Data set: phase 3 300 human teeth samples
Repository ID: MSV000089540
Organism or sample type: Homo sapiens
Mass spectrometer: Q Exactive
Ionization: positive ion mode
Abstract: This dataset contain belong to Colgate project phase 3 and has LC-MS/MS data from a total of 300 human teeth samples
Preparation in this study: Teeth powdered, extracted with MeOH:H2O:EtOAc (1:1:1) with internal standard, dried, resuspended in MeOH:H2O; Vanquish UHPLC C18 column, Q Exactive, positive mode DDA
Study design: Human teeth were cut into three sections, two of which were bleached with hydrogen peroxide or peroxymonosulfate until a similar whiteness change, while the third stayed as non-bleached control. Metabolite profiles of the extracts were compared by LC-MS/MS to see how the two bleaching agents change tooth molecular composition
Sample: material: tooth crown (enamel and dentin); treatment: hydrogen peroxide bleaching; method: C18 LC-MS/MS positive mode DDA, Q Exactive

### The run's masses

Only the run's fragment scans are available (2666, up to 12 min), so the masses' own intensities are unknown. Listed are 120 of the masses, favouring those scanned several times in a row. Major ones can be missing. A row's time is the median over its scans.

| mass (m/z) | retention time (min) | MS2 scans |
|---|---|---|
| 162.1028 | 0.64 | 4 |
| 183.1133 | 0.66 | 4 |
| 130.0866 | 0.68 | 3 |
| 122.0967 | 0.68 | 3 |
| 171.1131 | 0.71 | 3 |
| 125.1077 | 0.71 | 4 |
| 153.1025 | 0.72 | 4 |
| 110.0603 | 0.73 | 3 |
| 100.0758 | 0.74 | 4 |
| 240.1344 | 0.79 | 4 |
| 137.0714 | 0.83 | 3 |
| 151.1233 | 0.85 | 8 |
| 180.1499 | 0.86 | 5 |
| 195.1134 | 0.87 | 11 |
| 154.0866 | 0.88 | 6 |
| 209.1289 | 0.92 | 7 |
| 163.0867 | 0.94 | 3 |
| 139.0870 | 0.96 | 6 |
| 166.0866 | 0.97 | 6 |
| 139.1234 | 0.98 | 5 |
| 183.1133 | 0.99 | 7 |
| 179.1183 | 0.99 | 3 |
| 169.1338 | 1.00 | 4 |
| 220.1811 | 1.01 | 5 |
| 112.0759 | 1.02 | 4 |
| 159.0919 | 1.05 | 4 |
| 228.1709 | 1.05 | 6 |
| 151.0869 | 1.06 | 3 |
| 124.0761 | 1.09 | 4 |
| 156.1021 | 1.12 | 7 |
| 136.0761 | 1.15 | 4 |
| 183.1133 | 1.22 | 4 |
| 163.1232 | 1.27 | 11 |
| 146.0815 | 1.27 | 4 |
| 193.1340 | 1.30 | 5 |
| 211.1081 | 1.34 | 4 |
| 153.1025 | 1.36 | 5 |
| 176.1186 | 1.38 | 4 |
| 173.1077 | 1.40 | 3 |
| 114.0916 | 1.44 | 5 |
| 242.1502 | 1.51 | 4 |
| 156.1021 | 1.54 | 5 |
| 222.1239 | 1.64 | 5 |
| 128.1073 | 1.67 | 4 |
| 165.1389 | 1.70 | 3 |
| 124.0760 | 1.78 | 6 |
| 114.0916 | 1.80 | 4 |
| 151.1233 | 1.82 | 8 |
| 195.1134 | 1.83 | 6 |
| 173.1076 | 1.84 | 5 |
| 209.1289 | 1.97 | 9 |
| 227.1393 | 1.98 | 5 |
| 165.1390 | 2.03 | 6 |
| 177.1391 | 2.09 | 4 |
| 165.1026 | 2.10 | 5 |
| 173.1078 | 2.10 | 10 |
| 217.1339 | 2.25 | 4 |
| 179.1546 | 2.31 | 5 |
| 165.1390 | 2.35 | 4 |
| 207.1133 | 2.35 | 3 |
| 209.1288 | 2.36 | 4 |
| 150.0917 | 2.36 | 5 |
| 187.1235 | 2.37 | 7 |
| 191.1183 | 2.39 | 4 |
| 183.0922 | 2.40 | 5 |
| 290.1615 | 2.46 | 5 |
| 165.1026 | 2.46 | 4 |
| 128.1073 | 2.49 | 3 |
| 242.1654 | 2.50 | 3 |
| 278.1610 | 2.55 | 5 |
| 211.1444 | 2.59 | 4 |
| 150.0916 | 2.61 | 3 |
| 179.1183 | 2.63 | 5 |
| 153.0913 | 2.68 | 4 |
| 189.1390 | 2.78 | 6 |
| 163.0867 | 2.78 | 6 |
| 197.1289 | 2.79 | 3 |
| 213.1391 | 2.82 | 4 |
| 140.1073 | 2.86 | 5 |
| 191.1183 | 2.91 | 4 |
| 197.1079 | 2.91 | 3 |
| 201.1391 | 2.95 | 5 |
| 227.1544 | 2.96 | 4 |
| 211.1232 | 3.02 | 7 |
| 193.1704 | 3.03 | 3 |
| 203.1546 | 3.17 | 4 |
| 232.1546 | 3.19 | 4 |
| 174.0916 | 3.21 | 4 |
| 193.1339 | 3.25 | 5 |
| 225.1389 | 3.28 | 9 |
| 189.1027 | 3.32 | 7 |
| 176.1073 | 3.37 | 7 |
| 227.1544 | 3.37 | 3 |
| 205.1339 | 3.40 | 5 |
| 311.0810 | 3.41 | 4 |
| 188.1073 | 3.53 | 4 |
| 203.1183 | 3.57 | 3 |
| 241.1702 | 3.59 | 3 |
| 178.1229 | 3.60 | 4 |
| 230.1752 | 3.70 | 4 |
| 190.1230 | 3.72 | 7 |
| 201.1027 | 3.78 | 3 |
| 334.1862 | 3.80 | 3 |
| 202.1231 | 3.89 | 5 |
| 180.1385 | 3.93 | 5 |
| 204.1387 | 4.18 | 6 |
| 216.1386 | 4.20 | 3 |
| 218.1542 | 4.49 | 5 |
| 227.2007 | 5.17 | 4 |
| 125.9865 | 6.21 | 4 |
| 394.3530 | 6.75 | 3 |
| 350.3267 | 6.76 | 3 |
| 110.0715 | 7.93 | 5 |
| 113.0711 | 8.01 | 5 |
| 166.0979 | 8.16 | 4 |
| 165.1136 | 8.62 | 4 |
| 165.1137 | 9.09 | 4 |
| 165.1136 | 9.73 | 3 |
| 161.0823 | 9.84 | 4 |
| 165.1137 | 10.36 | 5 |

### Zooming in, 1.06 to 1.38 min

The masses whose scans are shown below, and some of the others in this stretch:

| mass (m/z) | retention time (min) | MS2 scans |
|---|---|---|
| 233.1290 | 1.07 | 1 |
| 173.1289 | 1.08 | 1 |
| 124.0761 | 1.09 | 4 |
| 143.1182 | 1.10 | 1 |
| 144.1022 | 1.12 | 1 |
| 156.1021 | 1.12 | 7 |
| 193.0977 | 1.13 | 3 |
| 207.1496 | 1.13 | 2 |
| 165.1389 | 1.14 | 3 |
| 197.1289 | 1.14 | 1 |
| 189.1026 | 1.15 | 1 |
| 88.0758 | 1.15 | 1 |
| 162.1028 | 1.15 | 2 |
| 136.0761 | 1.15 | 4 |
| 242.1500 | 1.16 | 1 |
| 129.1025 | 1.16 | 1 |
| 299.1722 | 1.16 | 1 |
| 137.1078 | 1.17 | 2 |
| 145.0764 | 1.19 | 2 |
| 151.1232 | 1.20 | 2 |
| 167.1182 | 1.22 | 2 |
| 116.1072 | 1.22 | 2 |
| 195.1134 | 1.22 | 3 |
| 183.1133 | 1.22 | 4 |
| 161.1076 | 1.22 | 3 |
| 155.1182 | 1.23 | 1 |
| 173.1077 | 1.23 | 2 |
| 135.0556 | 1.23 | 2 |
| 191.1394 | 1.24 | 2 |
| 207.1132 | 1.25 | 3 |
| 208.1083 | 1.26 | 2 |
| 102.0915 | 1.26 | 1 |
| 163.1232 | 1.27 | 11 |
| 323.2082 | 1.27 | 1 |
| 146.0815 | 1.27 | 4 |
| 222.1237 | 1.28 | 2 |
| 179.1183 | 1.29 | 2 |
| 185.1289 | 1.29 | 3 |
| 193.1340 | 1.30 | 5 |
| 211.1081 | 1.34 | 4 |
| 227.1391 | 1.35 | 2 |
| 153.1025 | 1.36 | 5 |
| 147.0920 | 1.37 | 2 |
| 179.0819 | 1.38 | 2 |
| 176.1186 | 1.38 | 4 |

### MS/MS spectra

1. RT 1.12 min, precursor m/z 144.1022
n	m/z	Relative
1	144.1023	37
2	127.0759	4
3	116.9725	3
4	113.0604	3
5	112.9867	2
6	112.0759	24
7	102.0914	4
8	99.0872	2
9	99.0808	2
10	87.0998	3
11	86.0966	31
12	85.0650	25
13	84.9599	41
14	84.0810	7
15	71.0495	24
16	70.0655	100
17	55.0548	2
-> Ion formula C7H14NO2+; adduct and structure open.
Assigned peaks: m/z 144.1023 C7H14NO2+ (precursor); m/z 127.0759 C7H11O2+ loss of NH3; m/z 112.0759 C6H10NO+ loss of CH4O; m/z 102.0914 C5H12NO+ loss of C2H2O; m/z 86.0966 C5H12N+ loss of C2H2O2; m/z 85.0650 C5H9O+ loss of C2H5NO; m/z 84.0810 C5H10N+ loss of C2H4O2; m/z 71.0495 C4H7O+ loss of C3H7NO; m/z 70.0655 C4H8N+ loss of C3H6O2

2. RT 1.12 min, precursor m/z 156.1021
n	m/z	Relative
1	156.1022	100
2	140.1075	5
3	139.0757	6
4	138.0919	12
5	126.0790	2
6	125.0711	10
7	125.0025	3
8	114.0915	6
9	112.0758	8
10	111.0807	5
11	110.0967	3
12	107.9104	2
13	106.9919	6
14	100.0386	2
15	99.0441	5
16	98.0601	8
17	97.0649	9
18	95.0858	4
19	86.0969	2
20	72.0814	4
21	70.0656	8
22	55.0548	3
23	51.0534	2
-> Ion formula C8H14NO2+; adduct and structure open.
Assigned peaks: m/z 156.1022 C8H14NO2+ (precursor); m/z 139.0757 C8H11O2+ loss of NH3; m/z 138.0919 C8H12NO+ loss of H2O; m/z 114.0915 C6H12NO+ loss of C2H2O; m/z 112.0758 C6H10NO+ loss of C2H4O; m/z 111.0807 C7H11O+ loss of CH3NO; m/z 110.0967 C7H12N+ loss of CH2O2; m/z 100.0386 C4H6NO2+ loss of C4H8; m/z 99.0441 C5H7O2+ loss of C3H7N; m/z 98.0601 C5H8NO+ loss of C3H6O; m/z 97.0649 C6H9O+ loss of C2H5NO; m/z 95.0858 C7H11+ loss of CH3NO2; m/z 86.0969 C5H12N+ loss of C3H2O2; m/z 72.0814 C4H10N+ loss of C4H4O2; m/z 70.0656 C4H8N+ loss of C4H6O2; m/z 55.0548 C4H7+

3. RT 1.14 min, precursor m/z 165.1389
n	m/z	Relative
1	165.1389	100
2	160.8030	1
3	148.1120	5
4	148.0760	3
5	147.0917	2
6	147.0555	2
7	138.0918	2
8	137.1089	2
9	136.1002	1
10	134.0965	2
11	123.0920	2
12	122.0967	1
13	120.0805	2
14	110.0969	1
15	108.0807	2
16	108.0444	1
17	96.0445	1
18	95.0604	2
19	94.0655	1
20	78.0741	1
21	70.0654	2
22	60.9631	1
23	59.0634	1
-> Ion formula C10H17N2+; adduct and structure open.
Assigned peaks: m/z 165.1389 C10H17N2+ (precursor); m/z 148.1120 C10H14N+ loss of NH3; m/z 136.1002 C8H12N2+•; m/z 134.0965 C9H12N+ loss of CH5N; m/z 123.0920 C7H11N2+ loss of C3H6; m/z 122.0967 C8H12N+ loss of C2H5N; m/z 120.0805 C8H10N+ loss of C2H7N; m/z 110.0969 C7H12N+ loss of C3H5N; m/z 108.0807 C7H10N+ loss of C3H7N; m/z 95.0604 C5H7N2+ loss of C5H10; m/z 94.0655 C6H8N+ loss of C4H9N; m/z 70.0654 C4H8N+ loss of C6H9N

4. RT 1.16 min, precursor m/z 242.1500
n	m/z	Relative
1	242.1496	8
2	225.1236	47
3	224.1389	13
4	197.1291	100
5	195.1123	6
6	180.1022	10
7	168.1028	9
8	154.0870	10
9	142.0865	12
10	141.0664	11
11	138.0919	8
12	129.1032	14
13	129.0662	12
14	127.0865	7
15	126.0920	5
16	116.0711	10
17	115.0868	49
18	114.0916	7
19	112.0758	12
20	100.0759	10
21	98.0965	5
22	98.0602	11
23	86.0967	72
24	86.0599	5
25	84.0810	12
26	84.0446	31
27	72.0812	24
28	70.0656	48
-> Ion formula C11H20N3O3+; adduct and structure open.
Chance of each structure for C11H19N3O3 [M+H]+: CC(C)CC1NC(=O)C(CCC(N)=O)NC1=O (13%); something else (87%)
Assigned peaks: m/z 242.1496 C11H20N3O3+ (precursor); m/z 225.1236 C11H17N2O3+ loss of NH3; m/z 224.1389 C11H18N3O2+ loss of H2O; m/z 197.1291 C10H17N2O2+ loss of CH3NO; m/z 195.1123 C10H15N2O2+ loss of CH5NO; m/z 180.1022 C10H14NO2+ loss of CH6N2O; m/z 168.1028 C9H14NO2+ loss of C2H6N2O; m/z 154.0870 C8H12NO2+ loss of C3H8N2O; m/z 142.0865 C7H12NO2+; m/z 141.0664 C6H9N2O2+; m/z 138.0919 C8H12NO+; m/z 129.1032 C6H13N2O+; m/z 129.0662 C5H9N2O2+; m/z 127.0865 C6H11N2O+; m/z 126.0920 C7H12NO+; m/z 116.0711 C5H10NO2+; m/z 115.0868 C5H11N2O+; m/z 114.0916 C6H12NO+; m/z 112.0758 C6H10NO+; m/z 100.0759 C5H10NO+; m/z 98.0965 C6H12N+; m/z 98.0602 C5H8NO+; m/z 86.0967 C5H12N+; m/z 86.0599 C4H8NO+; m/z 84.0810 C5H10N+; m/z 84.0446 C4H6NO+; m/z 72.0812 C4H10N+; m/z 70.0656 C4H8N+

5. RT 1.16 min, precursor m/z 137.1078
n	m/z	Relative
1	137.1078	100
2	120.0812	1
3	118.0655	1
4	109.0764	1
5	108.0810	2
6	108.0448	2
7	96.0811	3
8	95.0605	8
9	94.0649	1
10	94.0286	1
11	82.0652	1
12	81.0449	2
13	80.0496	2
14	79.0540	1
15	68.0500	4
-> Ion formula C8H13N2+; adduct and structure open. Possibly formed in the source.
Assigned peaks: m/z 137.1078 C8H13N2+ (precursor); m/z 120.0812 C8H10N+ loss of NH3; m/z 109.0764 C6H9N2+ loss of C2H4; m/z 108.0810 C7H10N+ loss of CH3N; m/z 96.0811 C6H10N+ loss of C2H3N; m/z 95.0605 C5H7N2+ loss of C3H6; m/z 94.0649 C6H8N+ loss of C2H5N; m/z 82.0652 C5H8N+ loss of C3H5N; m/z 81.0449 C4H5N2+ loss of C4H8; m/z 80.0496 C5H6N+ loss of C3H7N; m/z 79.0540 C6H7+ loss of C2H6N2; m/z 68.0500 C4H6N+ loss of C4H7N

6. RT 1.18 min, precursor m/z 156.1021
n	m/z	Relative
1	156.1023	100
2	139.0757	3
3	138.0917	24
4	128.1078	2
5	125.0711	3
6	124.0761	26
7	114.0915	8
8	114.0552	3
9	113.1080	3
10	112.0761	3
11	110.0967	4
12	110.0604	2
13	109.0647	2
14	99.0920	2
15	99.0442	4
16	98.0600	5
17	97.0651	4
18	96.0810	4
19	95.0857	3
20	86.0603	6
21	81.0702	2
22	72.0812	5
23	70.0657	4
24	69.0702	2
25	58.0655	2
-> Ion formula C8H14NO2+; adduct and structure open.
Assigned peaks: m/z 156.1023 C8H14NO2+ (precursor); m/z 139.0757 C8H11O2+ loss of NH3; m/z 138.0917 C8H12NO+ loss of H2O; m/z 128.1078 C7H14NO+ loss of CO; m/z 124.0761 C7H10NO+ loss of CH4O; m/z 114.0915 C6H12NO+ loss of C2H2O; m/z 114.0552 C5H8NO2+ loss of C3H6; m/z 112.0761 C6H10NO+ loss of C2H4O; m/z 110.0967 C7H12N+ loss of CH2O2; m/z 110.0604 C6H8NO+ loss of C2H6O; m/z 109.0647 C7H9O+ loss of CH5NO; m/z 99.0442 C5H7O2+ loss of C3H7N; m/z 98.0600 C5H8NO+ loss of C3H6O; m/z 97.0651 C6H9O+ loss of C2H5NO; m/z 96.0810 C6H10N+ loss of C2H4O2; m/z 95.0857 C7H11+ loss of CH3NO2; m/z 86.0603 C4H8NO+ loss of C4H6O; m/z 81.0702 C6H9+ loss of C2H5NO2; m/z 72.0812 C4H10N+ loss of C4H4O2; m/z 70.0657 C4H8N+ loss of C4H6O2; m/z 69.0702 C5H9+ loss of C3H5NO2; m/z 58.0655 C3H8N+ loss of C5H6O2

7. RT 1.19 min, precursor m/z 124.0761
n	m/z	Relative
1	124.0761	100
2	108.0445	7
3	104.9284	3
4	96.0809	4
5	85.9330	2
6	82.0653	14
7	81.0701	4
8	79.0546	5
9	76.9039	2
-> Ion formula C7H10NO+; adduct and structure open.
Assigned peaks: m/z 124.0761 C7H10NO+ (precursor); m/z 108.0445 C6H6NO+ loss of CH4; m/z 96.0809 C6H10N+ loss of CO; m/z 82.0653 C5H8N+ loss of C2H2O; m/z 81.0701 C6H9+ loss of HNCO; m/z 79.0546 C6H7+ loss of CH3NO

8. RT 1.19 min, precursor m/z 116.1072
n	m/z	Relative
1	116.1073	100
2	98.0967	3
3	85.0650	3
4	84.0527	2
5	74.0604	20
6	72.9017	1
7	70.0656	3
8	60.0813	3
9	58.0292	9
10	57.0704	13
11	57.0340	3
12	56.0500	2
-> Ion formula C6H14NO+; adduct and structure open.
Assigned peaks: m/z 116.1073 C6H14NO+ (precursor); m/z 98.0967 C6H12N+ loss of H2O; m/z 85.0650 C5H9O+ loss of CH5N; m/z 74.0604 C3H8NO+ loss of C3H6; m/z 70.0656 C4H8N+ loss of C2H6O; m/z 60.0813 C3H10N+ loss of C3H4O; m/z 58.0292 C2H4NO+ loss of C4H10; m/z 57.0704 C4H9+ loss of C2H5NO; m/z 57.0340 C3H5O+ loss of C3H9N; m/z 56.0500 C3H6N+ loss of C3H8O

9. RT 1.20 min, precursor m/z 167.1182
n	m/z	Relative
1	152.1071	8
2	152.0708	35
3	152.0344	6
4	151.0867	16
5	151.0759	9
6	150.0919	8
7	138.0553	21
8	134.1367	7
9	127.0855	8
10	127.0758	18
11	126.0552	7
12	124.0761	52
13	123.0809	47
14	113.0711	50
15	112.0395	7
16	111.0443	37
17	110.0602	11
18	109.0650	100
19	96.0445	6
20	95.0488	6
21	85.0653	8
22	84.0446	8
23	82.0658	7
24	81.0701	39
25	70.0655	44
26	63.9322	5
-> Ion formula C9H15N2O+; adduct and structure open.
Assigned peaks: m/z 151.0867 C8H11N2O+ loss of CH4; m/z 150.0919 C9H12NO+ loss of NH3; m/z 124.0761 C7H10NO+ loss of C2H5N; m/z 123.0809 C8H11O+ loss of CH4N2; m/z 113.0711 C5H9N2O+ loss of C4H6; m/z 110.0602 C6H8NO+ loss of C3H7N; m/z 109.0650 C7H9O+ loss of C2H6N2; m/z 96.0445 C5H6NO+ loss of C4H9N; m/z 95.0488 C6H7O+ loss of C3H8N2; m/z 85.0653 C5H9O+ loss of C4H6N2; m/z 84.0446 C4H6NO+ loss of C5H9N; m/z 82.0658 C5H8N+ loss of C4H7NO; m/z 81.0701 C6H9+ loss of C3H6N2O; m/z 70.0655 C4H8N+ loss of C5H7NO

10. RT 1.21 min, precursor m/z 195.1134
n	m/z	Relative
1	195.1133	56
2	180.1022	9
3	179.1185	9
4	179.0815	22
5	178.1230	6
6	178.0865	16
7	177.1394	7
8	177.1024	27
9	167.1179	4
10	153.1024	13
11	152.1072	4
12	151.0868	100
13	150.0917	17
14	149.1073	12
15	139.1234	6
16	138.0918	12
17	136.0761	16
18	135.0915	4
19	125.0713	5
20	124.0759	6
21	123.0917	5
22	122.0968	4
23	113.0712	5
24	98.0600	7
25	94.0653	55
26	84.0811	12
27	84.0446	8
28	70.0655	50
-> Ion formula C10H15N2O2+; adduct and structure open.
Assigned peaks: m/z 195.1133 C10H15N2O2+ (precursor); m/z 179.0815 C9H11N2O2+ loss of CH4; m/z 178.0865 C10H12NO2+ loss of NH3; m/z 177.1024 C10H13N2O+ loss of H2O; m/z 167.1179 C9H15N2O+ loss of CO; m/z 153.1024 C8H13N2O+ loss of C2H2O; m/z 152.1072 C9H14NO+ loss of HNCO; m/z 151.0868 C8H11N2O+ loss of C2H4O; m/z 150.0917 C9H12NO+ loss of CH3NO; m/z 149.1073 C9H13N2+ loss of CH2O2; m/z 139.1234 C8H15N2+ loss of C2O2; m/z 138.0918 C8H12NO+ loss of C2H3NO; m/z 136.0761 C8H10NO+ loss of C2H5NO; m/z 135.0915 C8H11N2+ loss of C2H4O2; m/z 125.0713 C6H9N2O+ loss of C4H6O; m/z 124.0759 C7H10NO+ loss of C3H5NO; m/z 123.0917 C7H11N2+ loss of C3H4O2; m/z 122.0968 C8H12N+ loss of C2H3NO2; m/z 113.0712 C5H9N2O+ loss of C5H6O; m/z 98.0600 C5H8NO+ loss of C5H7NO; m/z 94.0653 C6H8N+; m/z 84.0811 C5H10N+; m/z 84.0446 C4H6NO+; m/z 70.0655 C4H8N+

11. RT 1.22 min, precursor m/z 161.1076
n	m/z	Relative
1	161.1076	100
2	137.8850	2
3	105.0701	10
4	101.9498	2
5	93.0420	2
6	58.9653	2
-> Ion C10H13N2+, likely [M+H]+ of C10H12N2; structure open.
Assigned peaks: m/z 161.1076 C10H13N2+ (precursor); m/z 105.0701 C8H9+ loss of C2H4N2

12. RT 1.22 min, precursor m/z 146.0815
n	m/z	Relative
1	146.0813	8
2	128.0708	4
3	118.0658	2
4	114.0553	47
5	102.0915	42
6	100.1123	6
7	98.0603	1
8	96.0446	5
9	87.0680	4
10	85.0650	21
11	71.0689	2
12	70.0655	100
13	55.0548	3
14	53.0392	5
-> Ion formula C6H12NO3+; adduct and structure open.
Assigned peaks: m/z 146.0813 C6H12NO3+ (precursor); m/z 128.0708 C6H10NO2+ loss of H2O; m/z 114.0553 C5H8NO2+ loss of CH4O; m/z 102.0915 C5H12NO+ loss of CO2; m/z 96.0446 C5H6NO+; m/z 85.0650 C5H9O+ loss of CH3NO2; m/z 70.0655 C4H8N+ loss of C2H4O3; m/z 53.0392 C4H5+ loss of C2H7NO3

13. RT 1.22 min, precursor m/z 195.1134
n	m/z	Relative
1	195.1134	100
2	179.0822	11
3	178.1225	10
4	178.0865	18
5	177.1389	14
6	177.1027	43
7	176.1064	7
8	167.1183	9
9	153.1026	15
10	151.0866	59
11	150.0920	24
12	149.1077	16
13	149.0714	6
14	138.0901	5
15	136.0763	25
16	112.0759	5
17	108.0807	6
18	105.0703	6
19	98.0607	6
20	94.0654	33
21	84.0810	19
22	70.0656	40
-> Ion formula C10H15N2O2+; adduct and structure open.
Assigned peaks: m/z 195.1134 C10H15N2O2+ (precursor); m/z 179.0822 C9H11N2O2+ loss of CH4; m/z 178.0865 C10H12NO2+ loss of NH3; m/z 177.1027 C10H13N2O+ loss of H2O; m/z 167.1183 C9H15N2O+ loss of CO; m/z 153.1026 C8H13N2O+ loss of C2H2O; m/z 151.0866 C8H11N2O+ loss of C2H4O; m/z 150.0920 C9H12NO+ loss of CH3NO; m/z 149.1077 C9H13N2+ loss of CH2O2; m/z 149.0714 C8H9N2O+ loss of C2H6O; m/z 136.0763 C8H10NO+ loss of C2H5NO; m/z 112.0759 C6H10NO+ loss of C4H5NO; m/z 108.0807 C7H10N+ loss of C3H5NO2; m/z 105.0703 C8H9+ loss of C2H6N2O2; m/z 98.0607 C5H8NO+ loss of C5H7NO; m/z 94.0654 C6H8N+; m/z 84.0810 C5H10N+; m/z 70.0656 C4H8N+

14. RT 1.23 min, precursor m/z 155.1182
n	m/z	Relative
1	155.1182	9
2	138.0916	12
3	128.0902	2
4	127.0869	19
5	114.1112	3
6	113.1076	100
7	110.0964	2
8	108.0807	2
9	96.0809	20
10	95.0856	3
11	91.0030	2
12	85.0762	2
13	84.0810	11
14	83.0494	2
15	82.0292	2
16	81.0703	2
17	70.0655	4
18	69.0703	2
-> Ion formula C8H15N2O+; adduct and structure open.
Assigned peaks: m/z 155.1182 C8H15N2O+ (precursor); m/z 138.0916 C8H12NO+ loss of NH3; m/z 127.0869 C6H11N2O+ loss of C2H4; m/z 113.1076 C6H13N2+ loss of C2H2O; m/z 96.0809 C6H10N+ loss of C2H5NO; m/z 84.0810 C5H10N+ loss of C3H5NO; m/z 70.0655 C4H8N+ loss of C4H7NO

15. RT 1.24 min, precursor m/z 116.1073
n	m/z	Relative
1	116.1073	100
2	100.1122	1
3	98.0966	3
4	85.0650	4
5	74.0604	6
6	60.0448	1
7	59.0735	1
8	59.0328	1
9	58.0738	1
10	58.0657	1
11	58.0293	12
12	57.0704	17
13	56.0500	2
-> Ion formula C6H14NO+; adduct and structure open.
Assigned peaks: m/z 116.1073 C6H14NO+ (precursor); m/z 98.0966 C6H12N+ loss of H2O; m/z 85.0650 C5H9O+ loss of CH5N; m/z 74.0604 C3H8NO+ loss of C3H6; m/z 60.0448 C2H6NO+ loss of C4H8; m/z 58.0657 C3H8N+ loss of C3H6O; m/z 58.0293 C2H4NO+ loss of C4H10; m/z 57.0704 C4H9+ loss of C2H5NO; m/z 56.0500 C3H6N+ loss of C3H8O

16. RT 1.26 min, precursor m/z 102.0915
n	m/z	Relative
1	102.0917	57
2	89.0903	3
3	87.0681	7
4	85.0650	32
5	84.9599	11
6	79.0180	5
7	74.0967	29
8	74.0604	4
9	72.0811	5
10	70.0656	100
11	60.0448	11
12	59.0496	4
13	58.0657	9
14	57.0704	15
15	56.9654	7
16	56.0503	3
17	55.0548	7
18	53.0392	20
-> Ion formula C5H12NO+; adduct and structure open.
Assigned peaks: m/z 102.0917 C5H12NO+ (precursor); m/z 85.0650 C5H9O+ loss of NH3; m/z 74.0967 C4H12N+ loss of CO; m/z 72.0811 C4H10N+ loss of CH2O; m/z 70.0656 C4H8N+ loss of CH4O; m/z 60.0448 C2H6NO+ loss of C3H6; m/z 58.0657 C3H8N+ loss of C2H4O; m/z 57.0704 C4H9+ loss of CH3NO; m/z 55.0548 C4H7+ loss of CH5NO; m/z 53.0392 C4H5+

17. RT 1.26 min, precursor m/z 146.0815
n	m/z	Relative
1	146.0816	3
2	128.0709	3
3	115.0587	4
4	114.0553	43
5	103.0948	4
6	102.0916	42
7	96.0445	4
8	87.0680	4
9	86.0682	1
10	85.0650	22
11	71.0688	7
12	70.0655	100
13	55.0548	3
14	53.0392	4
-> Ion formula C6H12NO3+; adduct and structure open.
Assigned peaks: m/z 146.0816 C6H12NO3+ (precursor); m/z 114.0553 C5H8NO2+ loss of CH4O; m/z 102.0916 C5H12NO+ loss of CO2; m/z 96.0445 C5H6NO+; m/z 85.0650 C5H9O+ loss of CH3NO2; m/z 70.0655 C4H8N+ loss of C2H4O3; m/z 53.0392 C4H5+ loss of C2H7NO3

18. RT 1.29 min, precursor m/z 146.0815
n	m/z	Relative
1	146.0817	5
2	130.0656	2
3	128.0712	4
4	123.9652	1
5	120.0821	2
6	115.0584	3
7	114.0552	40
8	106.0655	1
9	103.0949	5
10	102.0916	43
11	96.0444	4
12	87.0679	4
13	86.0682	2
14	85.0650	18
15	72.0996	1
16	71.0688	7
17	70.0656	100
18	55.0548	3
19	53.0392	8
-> Ion formula C6H12NO3+; adduct and structure open.
Assigned peaks: m/z 146.0817 C6H12NO3+ (precursor); m/z 128.0712 C6H10NO2+ loss of H2O; m/z 114.0552 C5H8NO2+ loss of CH4O; m/z 102.0916 C5H12NO+ loss of CO2; m/z 96.0444 C5H6NO+; m/z 85.0650 C5H9O+ loss of CH3NO2; m/z 70.0656 C4H8N+ loss of C2H4O3; m/z 53.0392 C4H5+ loss of C2H7NO3

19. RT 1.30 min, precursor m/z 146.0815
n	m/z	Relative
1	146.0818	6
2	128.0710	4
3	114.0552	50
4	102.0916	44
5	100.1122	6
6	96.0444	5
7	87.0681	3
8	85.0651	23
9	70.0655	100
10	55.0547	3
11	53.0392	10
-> Ion formula C6H12NO3+; adduct and structure open.
Assigned peaks: m/z 146.0818 C6H12NO3+ (precursor); m/z 114.0552 C5H8NO2+ loss of CH4O; m/z 102.0916 C5H12NO+ loss of CO2; m/z 96.0444 C5H6NO+; m/z 85.0651 C5H9O+ loss of CH3NO2; m/z 70.0655 C4H8N+ loss of C2H4O3; m/z 53.0392 C4H5+ loss of C2H7NO3

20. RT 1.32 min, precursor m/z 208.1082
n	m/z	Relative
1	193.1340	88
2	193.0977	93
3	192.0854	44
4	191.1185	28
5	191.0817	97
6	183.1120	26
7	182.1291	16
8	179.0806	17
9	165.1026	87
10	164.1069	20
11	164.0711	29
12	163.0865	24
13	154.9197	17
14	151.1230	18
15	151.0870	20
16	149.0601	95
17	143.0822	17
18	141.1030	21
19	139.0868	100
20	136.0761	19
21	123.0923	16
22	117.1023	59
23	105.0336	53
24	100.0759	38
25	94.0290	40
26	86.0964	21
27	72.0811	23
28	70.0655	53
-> Ion formula C10H14N3O2+; adduct and structure open.
Assigned peaks: m/z 191.0817 C10H11N2O2+ loss of NH3; m/z 165.1026 C9H13N2O+ loss of HNCO; m/z 164.0711 C9H10NO2+ loss of CH4N2; m/z 163.0865 C9H11N2O+ loss of CH3NO; m/z 151.0870 C8H11N2O+ loss of C2H3NO; m/z 149.0601 C9H9O2+ loss of CH5N3; m/z 143.0822 C6H11N2O2+ loss of C4H3N; m/z 141.1030 C7H13N2O+ loss of C3HNO; m/z 139.0868 C7H11N2O+ loss of C3H3NO; m/z 136.0761 C8H10NO+ loss of C2H4N2O; m/z 123.0923 C7H11N2+ loss of C3H3NO2; m/z 105.0336 C7H5O+; m/z 100.0759 C5H10NO+; m/z 94.0290 C5H4NO+; m/z 72.0811 C4H10N+; m/z 70.0655 C4H8N+

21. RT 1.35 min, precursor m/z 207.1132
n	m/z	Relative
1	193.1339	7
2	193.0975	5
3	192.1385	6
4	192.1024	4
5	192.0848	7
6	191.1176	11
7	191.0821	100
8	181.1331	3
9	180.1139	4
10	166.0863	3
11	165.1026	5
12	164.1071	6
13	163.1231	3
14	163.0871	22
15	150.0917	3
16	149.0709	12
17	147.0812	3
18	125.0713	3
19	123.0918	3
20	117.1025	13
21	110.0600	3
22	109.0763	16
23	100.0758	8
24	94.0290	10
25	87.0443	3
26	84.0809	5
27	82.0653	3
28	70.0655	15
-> Ion formula C11H15N2O2+; adduct and structure open.
Assigned peaks: m/z 193.0975 C10H13N2O2+ loss of CH2; m/z 191.0821 C10H11N2O2+ loss of CH4; m/z 165.1026 C9H13N2O+ loss of C2H2O; m/z 164.1071 C10H14NO+ loss of HNCO; m/z 163.0871 C9H11N2O+ loss of C2H4O; m/z 149.0709 C8H9N2O+ loss of C3H6O; m/z 109.0763 C6H9N2+ loss of C5H6O2; m/z 100.0758 C5H10NO+; m/z 94.0290 C5H4NO+; m/z 84.0809 C5H10N+; m/z 70.0655 C4H8N+

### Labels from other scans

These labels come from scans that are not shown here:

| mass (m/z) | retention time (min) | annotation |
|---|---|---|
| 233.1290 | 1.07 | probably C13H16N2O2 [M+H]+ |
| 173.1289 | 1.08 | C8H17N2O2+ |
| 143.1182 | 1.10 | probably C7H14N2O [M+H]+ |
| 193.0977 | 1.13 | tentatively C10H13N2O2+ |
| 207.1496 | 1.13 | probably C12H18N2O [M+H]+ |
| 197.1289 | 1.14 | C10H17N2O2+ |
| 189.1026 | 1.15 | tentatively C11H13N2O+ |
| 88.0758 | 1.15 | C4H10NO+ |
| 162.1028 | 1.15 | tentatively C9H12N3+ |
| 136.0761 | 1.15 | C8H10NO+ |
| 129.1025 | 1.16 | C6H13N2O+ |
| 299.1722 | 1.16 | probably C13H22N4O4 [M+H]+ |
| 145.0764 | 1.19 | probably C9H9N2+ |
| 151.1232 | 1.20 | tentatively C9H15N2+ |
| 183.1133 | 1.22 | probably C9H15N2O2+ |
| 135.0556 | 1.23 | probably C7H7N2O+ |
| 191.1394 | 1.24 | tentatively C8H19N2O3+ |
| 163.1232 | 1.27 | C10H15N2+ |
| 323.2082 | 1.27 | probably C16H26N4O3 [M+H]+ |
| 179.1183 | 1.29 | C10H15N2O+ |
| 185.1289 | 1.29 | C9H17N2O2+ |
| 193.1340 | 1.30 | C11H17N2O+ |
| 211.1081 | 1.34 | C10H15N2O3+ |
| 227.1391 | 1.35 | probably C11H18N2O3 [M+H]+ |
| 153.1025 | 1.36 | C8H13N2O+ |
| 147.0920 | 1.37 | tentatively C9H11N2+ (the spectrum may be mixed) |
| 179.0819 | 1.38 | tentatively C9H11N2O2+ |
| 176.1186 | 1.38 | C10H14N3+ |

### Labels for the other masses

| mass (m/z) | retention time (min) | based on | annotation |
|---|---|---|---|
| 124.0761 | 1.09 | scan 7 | C7H10NO+ |
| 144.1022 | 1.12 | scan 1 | C7H14NO2+ |
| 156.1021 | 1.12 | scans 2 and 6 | C8H14NO2+ |
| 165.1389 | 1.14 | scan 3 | C10H17N2+ |
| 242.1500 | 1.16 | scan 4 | C11H20N3O3+ |
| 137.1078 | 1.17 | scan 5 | C8H13N2+ |
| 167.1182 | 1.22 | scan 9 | C9H15N2O+ |
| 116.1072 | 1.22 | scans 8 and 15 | C6H14NO+ |
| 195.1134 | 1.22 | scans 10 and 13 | C10H15N2O2+ |
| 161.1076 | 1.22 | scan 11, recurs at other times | probably C10H12N2 [M+H]+ (perhaps background, or a peak's tail) |
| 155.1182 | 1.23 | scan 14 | C8H15N2O+ |
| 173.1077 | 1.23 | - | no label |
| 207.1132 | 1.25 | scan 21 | C11H15N2O2+ |
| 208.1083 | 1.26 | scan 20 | C10H14N3O2+ |
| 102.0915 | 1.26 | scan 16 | C5H12NO+ |
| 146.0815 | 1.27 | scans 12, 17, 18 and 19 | C6H12NO3+ |
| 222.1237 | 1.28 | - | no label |